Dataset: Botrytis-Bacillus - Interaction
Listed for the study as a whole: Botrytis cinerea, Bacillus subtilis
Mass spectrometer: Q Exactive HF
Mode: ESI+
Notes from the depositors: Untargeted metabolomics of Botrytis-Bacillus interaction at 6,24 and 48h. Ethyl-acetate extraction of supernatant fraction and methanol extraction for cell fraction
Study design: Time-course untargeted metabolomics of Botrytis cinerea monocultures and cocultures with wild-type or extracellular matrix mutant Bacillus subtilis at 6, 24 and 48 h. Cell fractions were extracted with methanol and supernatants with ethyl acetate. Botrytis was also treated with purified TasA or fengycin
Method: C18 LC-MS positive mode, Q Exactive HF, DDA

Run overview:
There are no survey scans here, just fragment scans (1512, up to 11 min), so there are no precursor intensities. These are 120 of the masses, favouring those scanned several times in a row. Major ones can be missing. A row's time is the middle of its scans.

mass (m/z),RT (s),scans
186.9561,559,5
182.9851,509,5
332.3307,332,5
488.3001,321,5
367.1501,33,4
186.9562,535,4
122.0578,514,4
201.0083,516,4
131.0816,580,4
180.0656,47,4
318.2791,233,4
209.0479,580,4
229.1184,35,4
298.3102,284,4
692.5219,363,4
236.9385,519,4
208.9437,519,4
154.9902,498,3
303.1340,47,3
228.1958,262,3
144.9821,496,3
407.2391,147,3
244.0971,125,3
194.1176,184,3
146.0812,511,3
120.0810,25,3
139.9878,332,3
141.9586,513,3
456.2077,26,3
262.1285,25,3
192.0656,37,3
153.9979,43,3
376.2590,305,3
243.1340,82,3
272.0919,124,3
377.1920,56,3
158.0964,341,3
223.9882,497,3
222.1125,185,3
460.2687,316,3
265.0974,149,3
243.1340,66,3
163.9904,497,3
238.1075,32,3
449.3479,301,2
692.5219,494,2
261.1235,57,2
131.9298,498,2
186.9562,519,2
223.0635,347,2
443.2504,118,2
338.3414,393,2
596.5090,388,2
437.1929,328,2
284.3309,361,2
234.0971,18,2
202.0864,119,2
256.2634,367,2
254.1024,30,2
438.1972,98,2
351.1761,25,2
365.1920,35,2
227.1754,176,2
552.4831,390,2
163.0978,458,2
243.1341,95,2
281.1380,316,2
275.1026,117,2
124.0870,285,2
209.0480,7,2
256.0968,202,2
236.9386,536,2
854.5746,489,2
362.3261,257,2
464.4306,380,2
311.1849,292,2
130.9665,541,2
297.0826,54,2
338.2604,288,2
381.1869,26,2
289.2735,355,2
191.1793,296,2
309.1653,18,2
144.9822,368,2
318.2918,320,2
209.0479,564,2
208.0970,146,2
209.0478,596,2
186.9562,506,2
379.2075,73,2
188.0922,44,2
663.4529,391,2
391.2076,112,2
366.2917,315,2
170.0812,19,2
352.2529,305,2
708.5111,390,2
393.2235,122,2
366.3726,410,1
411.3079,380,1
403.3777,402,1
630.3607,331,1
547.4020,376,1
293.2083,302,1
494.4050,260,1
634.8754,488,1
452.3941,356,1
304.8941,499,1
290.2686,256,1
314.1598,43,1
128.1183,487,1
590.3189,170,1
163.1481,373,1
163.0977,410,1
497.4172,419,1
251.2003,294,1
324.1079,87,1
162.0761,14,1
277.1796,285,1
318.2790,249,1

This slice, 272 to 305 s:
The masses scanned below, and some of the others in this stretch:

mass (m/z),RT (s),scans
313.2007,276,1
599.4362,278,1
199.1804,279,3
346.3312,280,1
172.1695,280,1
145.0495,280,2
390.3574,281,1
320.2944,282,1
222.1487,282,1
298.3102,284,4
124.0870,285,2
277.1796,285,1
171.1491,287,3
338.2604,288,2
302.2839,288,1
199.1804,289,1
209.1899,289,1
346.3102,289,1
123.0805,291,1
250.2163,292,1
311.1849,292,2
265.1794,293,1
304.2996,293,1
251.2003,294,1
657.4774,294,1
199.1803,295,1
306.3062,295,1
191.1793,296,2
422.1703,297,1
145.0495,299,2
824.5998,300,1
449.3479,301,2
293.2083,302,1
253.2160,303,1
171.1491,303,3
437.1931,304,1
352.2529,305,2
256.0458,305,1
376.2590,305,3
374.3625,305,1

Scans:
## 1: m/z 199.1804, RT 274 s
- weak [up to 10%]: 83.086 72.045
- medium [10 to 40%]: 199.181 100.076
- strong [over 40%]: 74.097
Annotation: Likely formula C11H22N2O ([M+H]+, ion C11H23N2O+). (p = 0.96). Class: Organic carbonic acids and derivatives.
Structure candidates for C11H22N2O [M+H]+, most likely first:
  20% 3-cyclohexyl-1,1-diethylurea, CCN(CC)C(=O)NC1CCCCC1
  80% none of these
Peak assignments:
  72.045: C3H6NO+ loss of C8H17N
  74.097: C4H12N+ loss of C7H11NO
  83.086: C6H11+ loss of C5H12N2O
  100.076: C5H10NO+ loss of C6H13N
  199.181: C11H23N2O+ (precursor)

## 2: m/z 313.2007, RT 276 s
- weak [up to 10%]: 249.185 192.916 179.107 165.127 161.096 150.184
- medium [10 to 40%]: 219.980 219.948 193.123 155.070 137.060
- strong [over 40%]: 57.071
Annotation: Ion formula probably C17H29O5+. (p = 0.51).
Peak assignments:
  57.071: C4H9+
  137.060: C8H9O2+ loss of C9H20O3
  155.070: C8H11O3+ loss of C9H18O2
  161.096: C11H13O+
  165.127: C11H17O+ loss of C6H12O4
  179.107: C11H15O2+ loss of C6H14O3
  193.123: C12H17O2+ loss of C5H12O3
  249.185: C16H25O2+ loss of CH2O2 + H2O

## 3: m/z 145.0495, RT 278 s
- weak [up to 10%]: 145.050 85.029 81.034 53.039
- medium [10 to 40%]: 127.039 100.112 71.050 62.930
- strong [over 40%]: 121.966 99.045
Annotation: Composition C6H9O4+; not identified further. May be an in-source fragment. (p = 1.00).
Peak assignments:
  53.039: C4H5+ loss of C2H4O4
  71.050: C4H7O+ loss of C2H2O3
  81.034: C5H5O+ loss of CH2O2 + H2O
  85.029: C4H5O2+ loss of C2H4O2
  99.045: C5H7O2+ loss of CH2O2
  127.039: C6H7O3+ loss of H2O
  145.050: C6H9O4+ (precursor)

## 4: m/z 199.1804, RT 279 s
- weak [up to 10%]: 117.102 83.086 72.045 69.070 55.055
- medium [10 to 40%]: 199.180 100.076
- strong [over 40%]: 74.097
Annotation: Likely formula C11H22N2O ([M+H]+, ion C11H23N2O+). (p = 0.96).
Structure candidates for C11H22N2O [M+H]+, most likely first:
  20% 3-cyclohexyl-1,1-diethylurea, CCN(CC)C(=O)NC1CCCCC1
  80% none of these
Peak assignments:
  72.045: C3H6NO+ loss of C8H17N
  74.097: C4H12N+ loss of C7H11NO
  83.086: C6H11+ loss of C5H12N2O
  100.076: C5H10NO+ loss of C6H13N
  199.180: C11H23N2O+ (precursor)

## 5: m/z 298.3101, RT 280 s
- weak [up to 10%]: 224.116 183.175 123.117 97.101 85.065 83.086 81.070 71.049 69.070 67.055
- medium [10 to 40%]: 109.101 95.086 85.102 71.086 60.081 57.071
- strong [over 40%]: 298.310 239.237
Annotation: Likely formula C19H40NO ([M]+, ion C19H40NO+). (p = 0.75).
Structure candidates for C19H40NO [M]+, most likely first:
  15% CCCCCCCCCCCCC(=O)CCC[N+](C)(C)C (in silico)
  5% trimethyl(5-oxohexadecyl)azanium, CCCCCCCCCCCC(=O)CCCC[N+](C)(C)C
  80% none of these
Peak assignments:
  57.071: C4H9+
  60.081: C3H10N+
  67.055: C5H7+
  69.070: C5H9+
  71.086: C5H11+
  81.070: C6H9+
  83.086: C6H11+
  85.065: C5H9O+
  85.102: C6H13+
  95.086: C7H11+
  97.101: C7H13+
  109.101: C8H13+
  239.237: C16H31O+ loss of C3H9N
  298.310: C19H40NO+ (precursor)

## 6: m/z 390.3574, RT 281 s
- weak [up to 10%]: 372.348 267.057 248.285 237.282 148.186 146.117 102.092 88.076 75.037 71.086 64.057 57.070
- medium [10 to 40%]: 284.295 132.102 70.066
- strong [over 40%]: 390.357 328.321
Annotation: Composition C22H48NO4+; not identified further. (p = 0.94).
Peak assignments:
  57.070: C4H9+
  70.066: C4H8N+
  71.086: C5H11+
  88.076: C4H10NO+
  102.092: C5H12NO+
  132.102: C6H14NO2+
  146.117: C7H16NO2+
  284.295: C18H38NO+ loss of C4H10O3
  328.321: C20H42NO2+ loss of C2H6O2
  372.348: C22H46NO3+ loss of H2O
  390.357: C22H48NO4+ (precursor)

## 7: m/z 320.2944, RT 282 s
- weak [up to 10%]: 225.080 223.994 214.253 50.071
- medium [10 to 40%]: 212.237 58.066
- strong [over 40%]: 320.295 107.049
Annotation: Likely formula C21H38NO ([M]+, ion C21H38NO+). (p = 0.84). Class: Benzene and substituted derivatives.
Structure candidates for C21H38NO [M]+, most likely first:
  28% dodecyl-[(3-hydroxyphenyl)methyl]-dimethylazanium, CCCCCCCCCCCC[N+](C)(C)Cc1cccc(O)c1
  12% CCCCCCCCCCCC[N+](C)(C)C(O)c1ccccc1 (in silico)
  60% none of these
Peak assignments:
  58.066: C3H8N+
  107.049: C7H7O+
  212.237: C14H30N+ loss of C7H8O
  214.253: C14H32N+ loss of C7H6O
  320.295: C21H38NO+ (precursor)

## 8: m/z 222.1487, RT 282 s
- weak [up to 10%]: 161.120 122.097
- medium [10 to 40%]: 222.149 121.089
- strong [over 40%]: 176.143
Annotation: Composition C13H20NO2+; not identified further. (p = 1.00).
Peak assignments:
  121.089: C8H11N+•
  176.143: C12H18N+ loss of CH2O2
  222.149: C13H20NO2+ (precursor)

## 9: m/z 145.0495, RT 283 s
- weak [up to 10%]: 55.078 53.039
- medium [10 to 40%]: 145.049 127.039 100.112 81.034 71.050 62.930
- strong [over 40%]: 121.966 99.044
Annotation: Composition C6H9O4+; not identified further. May be an in-source fragment. (p = 1.00).
Peak assignments:
  53.039: C4H5+ loss of C2H4O4
  71.050: C4H7O+ loss of C2H2O3
  81.034: C5H5O+ loss of CH2O2 + H2O
  99.044: C5H7O2+ loss of CH2O2
  127.039: C6H7O3+ loss of H2O
  145.049: C6H9O4+ (precursor)

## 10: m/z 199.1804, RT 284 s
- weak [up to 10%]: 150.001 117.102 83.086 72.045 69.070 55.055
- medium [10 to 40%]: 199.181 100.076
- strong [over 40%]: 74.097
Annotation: Likely formula C11H22N2O ([M+H]+, ion C11H23N2O+). (p = 0.96).
Structure candidates for C11H22N2O [M+H]+, most likely first:
  20% 3-cyclohexyl-1,1-diethylurea, CCN(CC)C(=O)NC1CCCCC1
  80% none of these
Peak assignments:
  72.045: C3H6NO+ loss of C8H17N
  74.097: C4H12N+ loss of C7H11NO
  83.086: C6H11+ loss of C5H12N2O
  100.076: C5H10NO+ loss of C6H13N
  199.181: C11H23N2O+ (precursor)

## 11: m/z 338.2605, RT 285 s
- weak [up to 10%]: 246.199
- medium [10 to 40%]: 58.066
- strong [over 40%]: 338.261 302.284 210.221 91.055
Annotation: Composition C21H37ClN+; not identified further. (p = 1.00).
Peak assignments:
  58.066: C3H8N+
  91.055: C7H7+
  210.221: C14H28N+ loss of C7H9Cl
  246.199: C14H29ClN+ loss of C7H8
  302.284: C21H36N+ loss of HCl
  338.261: C21H37ClN+ (precursor)

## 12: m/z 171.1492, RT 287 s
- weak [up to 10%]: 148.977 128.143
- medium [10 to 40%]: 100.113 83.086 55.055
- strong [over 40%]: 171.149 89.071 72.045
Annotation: Likely formula C9H18N2O ([M+H]+, ion C9H19N2O+). (p = 0.89).
Structure candidates for C9H18N2O [M+H]+, most likely first:
  28% 3-Cyclohexyl-1,1-dimethylurea, CN(C)C(=O)NC1CCCCC1
  72% none of these
Peak assignments:
  55.055: C4H7+ loss of C5H12N2O
  72.045: C3H6NO+ loss of C6H13N
  83.086: C6H11+ loss of C3H8N2O
  89.071: C3H9N2O+ loss of C6H10
  100.113: C6H14N+ loss of C3H5NO
  171.149: C9H19N2O+ (precursor)

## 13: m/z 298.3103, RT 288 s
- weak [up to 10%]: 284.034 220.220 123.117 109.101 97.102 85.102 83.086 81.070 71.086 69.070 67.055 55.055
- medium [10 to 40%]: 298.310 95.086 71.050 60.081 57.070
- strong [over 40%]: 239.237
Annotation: Likely formula C19H40NO ([M]+, ion C19H40NO+). (p = 0.76).
Structure candidates for C19H40NO [M]+, most likely first:
  15% CCCCCCCCCCCCC(=O)CCC[N+](C)(C)C (in silico)
  5% trimethyl(5-oxohexadecyl)azanium, CCCCCCCCCCCC(=O)CCCC[N+](C)(C)C
  80% none of these
Peak assignments:
  57.070: C4H9+
  60.081: C3H10N+
  67.055: C5H7+
  69.070: C5H9+
  71.050: C4H7O+
  71.086: C5H11+
  81.070: C6H9+
  83.086: C6H11+
  85.102: C6H13+
  95.086: C7H11+
  109.101: C8H13+
  239.237: C16H31O+ loss of C3H9N
  298.310: C19H40NO+ (precursor)

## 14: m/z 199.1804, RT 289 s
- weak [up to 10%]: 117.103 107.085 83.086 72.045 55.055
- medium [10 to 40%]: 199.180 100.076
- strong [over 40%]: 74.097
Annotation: Likely formula C11H22N2O ([M+H]+, ion C11H23N2O+). (p = 0.96).
Structure candidates for C11H22N2O [M+H]+, most likely first:
  20% 3-cyclohexyl-1,1-diethylurea, CCN(CC)C(=O)NC1CCCCC1
  80% none of these
Peak assignments:
  55.055: C4H7+ loss of C7H16N2O
  72.045: C3H6NO+ loss of C8H17N
  74.097: C4H12N+ loss of C7H11NO
  83.086: C6H11+ loss of C5H12N2O
  100.076: C5H10NO+ loss of C6H13N
  199.180: C11H23N2O+ (precursor)

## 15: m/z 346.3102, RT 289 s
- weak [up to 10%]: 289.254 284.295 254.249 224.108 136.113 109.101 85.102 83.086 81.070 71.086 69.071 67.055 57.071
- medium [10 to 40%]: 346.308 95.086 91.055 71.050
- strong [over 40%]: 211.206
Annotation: Likely formula C23H40NO ([M]+, ion C23H40NO+). (p = 0.96).
Structure candidates for C23H40NO [M]+, most likely first:
  17% CCCCCCCCCCC(=O)CCC[N+](C)(C)Cc1ccccc1 (in silico)
  83% none of these
Peak assignments:
  57.071: C4H9+
  67.055: C5H7+
  69.071: C5H9+
  71.050: C4H7O+
  81.070: C6H9+
  85.102: C6H13+
  91.055: C7H7+
  95.086: C7H11+
  109.101: C8H13+
  136.113: C9H14N+
  211.206: C14H27O+ loss of C9H13N
  254.249: C16H32NO+ loss of C7H8
  346.308: C23H40NO+ (precursor)

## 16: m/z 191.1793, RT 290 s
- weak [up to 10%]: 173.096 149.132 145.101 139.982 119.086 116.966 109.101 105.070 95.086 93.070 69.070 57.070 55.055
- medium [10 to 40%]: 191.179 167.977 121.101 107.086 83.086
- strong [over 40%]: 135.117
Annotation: Composition C14H23+; not identified further. (p = 1.00).
Peak assignments:
  55.055: C4H7+ loss of C10H16
  57.070: C4H9+ loss of C10H14
  69.070: C5H9+ loss of C9H14
  83.086: C6H11+ loss of C8H12
  93.070: C7H9+ loss of C7H14
  95.086: C7H11+ loss of C7H12
  107.086: C8H11+ loss of C6H12
  109.101: C8H13+ loss of C6H10
  119.086: C9H11+ loss of C5H12
  121.101: C9H13+ loss of C5H10
  135.117: C10H15+ loss of C4H8
  149.132: C11H17+ loss of C3H6
  191.179: C14H23+ (precursor)

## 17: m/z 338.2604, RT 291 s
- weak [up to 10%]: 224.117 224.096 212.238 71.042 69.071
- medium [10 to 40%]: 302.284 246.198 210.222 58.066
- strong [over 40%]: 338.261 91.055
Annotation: Composition C21H37ClN+; not identified further. (p = 1.00). Class: Benzene and substituted derivatives.
Peak assignments:
  58.066: C3H8N+
  91.055: C7H7+
  210.222: C14H28N+ loss of C7H9Cl
  212.238: C14H30N+ loss of C7H7Cl
  246.198: C14H29ClN+ loss of C7H8
  302.284: C21H36N+ loss of HCl
  338.261: C21H37ClN+ (precursor)

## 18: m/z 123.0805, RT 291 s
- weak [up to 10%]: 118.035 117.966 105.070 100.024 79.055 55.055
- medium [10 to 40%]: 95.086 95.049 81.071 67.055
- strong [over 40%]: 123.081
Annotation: Composition C8H11O+; not identified further. (p = 1.00).
Peak assignments:
  55.055: C4H7+ loss of C4H4O
  67.055: C5H7+ loss of C3H4O
  79.055: C6H7+ loss of C2H4O
  81.071: C6H9+ loss of C2H2O
  95.049: C6H7O+ loss of C2H4
  95.086: C7H11+ loss of CO
  105.070: C8H9+ loss of H2O
  123.081: C8H11O+ (precursor)

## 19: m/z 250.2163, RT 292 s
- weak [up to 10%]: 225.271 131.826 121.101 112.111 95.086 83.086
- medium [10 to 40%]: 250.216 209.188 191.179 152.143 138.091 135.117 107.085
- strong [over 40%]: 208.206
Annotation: Composition C16H28NO+; not identified further. (p = 0.99).
Peak assignments:
  83.086: C6H11+ loss of C10H17NO
  95.086: C7H11+ loss of C9H17NO
  107.085: C8H11+ loss of C8H17NO
  121.101: C9H13+ loss of C7H15NO
  135.117: C10H15+ loss of C6H13NO
  138.091: C8H12NO+ loss of C8H16
  152.143: C10H18N+ loss of C6H10O
  208.206: C14H26N+ loss of C2H2O
  250.216: C16H28NO+ (precursor)

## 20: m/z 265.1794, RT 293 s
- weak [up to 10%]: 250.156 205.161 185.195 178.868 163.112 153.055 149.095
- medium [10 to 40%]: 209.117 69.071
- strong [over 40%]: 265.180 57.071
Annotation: Likely formula C16H24O3 ([M+H]+, ion C16H25O3+). (p = 0.90).
Peak assignments:
  57.071: C4H9+
  69.071: C5H9+ loss of C11H16O3
  149.095: C10H13O+ loss of C6H12O2
  153.055: C8H9O3+ loss of C8H16
  163.112: C11H15O+ loss of C5H10O2
  209.117: C12H17O3+ loss of C4H8
  250.156: C15H22O3+•
  265.180: C16H25O3+ (precursor)

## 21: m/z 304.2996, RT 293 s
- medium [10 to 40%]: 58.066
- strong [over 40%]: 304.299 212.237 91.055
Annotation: Benzododecinium, CCCCCCCCCCCC[N+](C)(C)Cc1ccccc1 or a close isomer (C21H38N, [M]+). (p = 0.97).
Peak assignments:
  58.066: C3H8N+
  91.055: C7H7+
  212.237: C14H30N+ loss of C7H8
  304.299: C21H38N+ (precursor)

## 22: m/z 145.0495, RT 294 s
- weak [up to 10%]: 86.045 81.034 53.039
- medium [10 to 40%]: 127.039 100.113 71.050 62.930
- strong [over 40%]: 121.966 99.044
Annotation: Composition C6H9O4+; not identified further. May be an in-source fragment. (p = 1.00).
Peak assignments:
  53.039: C4H5+ loss of C2H4O4
  71.050: C4H7O+ loss of C2H2O3
  81.034: C5H5O+ loss of CH2O2 + H2O
  99.044: C5H7O2+ loss of CH2O2
  127.039: C6H7O3+ loss of H2O

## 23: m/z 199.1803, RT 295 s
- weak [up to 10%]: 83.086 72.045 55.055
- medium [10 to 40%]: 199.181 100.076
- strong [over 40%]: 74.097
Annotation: Likely formula C11H22N2O ([M+H]+, ion C11H23N2O+). (p = 0.96).
Structure candidates for C11H22N2O [M+H]+, most likely first:
  20% 3-cyclohexyl-1,1-diethylurea, CCN(CC)C(=O)NC1CCCCC1
  80% none of these
Peak assignments:
  72.045: C3H6NO+ loss of C8H17N
  74.097: C4H12N+ loss of C7H11NO
  83.086: C6H11+ loss of C5H12N2O
  100.076: C5H10NO+ loss of C6H13N
  199.181: C11H23N2O+ (precursor)

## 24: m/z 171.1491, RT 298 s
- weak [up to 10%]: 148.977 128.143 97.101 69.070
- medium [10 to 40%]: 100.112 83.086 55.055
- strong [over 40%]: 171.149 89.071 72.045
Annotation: Likely formula C9H18N2O ([M+H]+, ion C9H19N2O+). (p = 0.92).
Peak assignments:
  55.055: C4H7+ loss of C5H12N2O
  72.045: C3H6NO+ loss of C6H13N
  83.086: C6H11+ loss of C3H8N2O
  89.071: C3H9N2O+ loss of C6H10
  100.112: C6H14N+ loss of C3H5NO
  171.149: C9H19N2O+ (precursor)

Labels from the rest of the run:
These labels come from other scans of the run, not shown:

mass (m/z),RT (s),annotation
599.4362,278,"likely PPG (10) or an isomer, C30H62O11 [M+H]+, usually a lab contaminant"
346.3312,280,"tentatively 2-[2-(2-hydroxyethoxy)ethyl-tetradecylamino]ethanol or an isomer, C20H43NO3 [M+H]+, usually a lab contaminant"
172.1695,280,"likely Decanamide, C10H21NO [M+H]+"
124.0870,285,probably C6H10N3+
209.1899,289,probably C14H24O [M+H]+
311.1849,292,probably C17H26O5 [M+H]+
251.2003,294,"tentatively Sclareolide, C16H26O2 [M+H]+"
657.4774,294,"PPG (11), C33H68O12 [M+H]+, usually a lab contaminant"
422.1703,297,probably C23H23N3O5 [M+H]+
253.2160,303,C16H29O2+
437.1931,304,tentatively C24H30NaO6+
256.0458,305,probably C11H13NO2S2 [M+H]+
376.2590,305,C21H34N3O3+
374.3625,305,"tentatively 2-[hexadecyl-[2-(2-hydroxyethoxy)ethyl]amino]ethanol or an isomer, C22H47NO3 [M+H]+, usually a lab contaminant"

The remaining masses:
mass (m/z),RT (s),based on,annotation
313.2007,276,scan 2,tentatively C17H29O5+
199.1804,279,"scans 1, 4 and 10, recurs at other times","probably C11H22N2O [M+H]+ (perhaps background, or a peak's tail)"
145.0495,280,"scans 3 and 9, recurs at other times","C6H9O4+ (perhaps background, or a peak's tail)"
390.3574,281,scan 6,C22H48NO4+
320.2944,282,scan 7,probably C21H38NO [M]+
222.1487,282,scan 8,C13H20NO2+
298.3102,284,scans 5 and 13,probably C19H40NO [M]+
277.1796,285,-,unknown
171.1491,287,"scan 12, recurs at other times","probably C9H18N2O [M+H]+ (perhaps background, or a peak's tail)"
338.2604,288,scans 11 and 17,C21H37ClN+
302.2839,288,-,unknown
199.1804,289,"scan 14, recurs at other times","probably C11H22N2O [M+H]+ (perhaps background, or a peak's tail)"
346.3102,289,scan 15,probably C23H40NO [M]+
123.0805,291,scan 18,C8H11O+
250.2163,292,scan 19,C16H28NO+
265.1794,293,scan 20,probably C16H24O3 [M+H]+
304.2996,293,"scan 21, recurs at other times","Benzododecinium or an isomer, C21H38N [M]+, usually a lab contaminant (perhaps background, or a peak's tail)"
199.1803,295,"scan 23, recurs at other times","probably C11H22N2O [M+H]+ (perhaps background, or a peak's tail)"
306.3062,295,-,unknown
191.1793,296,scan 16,C14H23+
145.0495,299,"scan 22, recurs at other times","C6H9O4+ (perhaps background, or a peak's tail)"
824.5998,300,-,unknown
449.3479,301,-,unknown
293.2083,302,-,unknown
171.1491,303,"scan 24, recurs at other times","probably C9H18N2O [M+H]+ (perhaps background, or a peak's tail)"
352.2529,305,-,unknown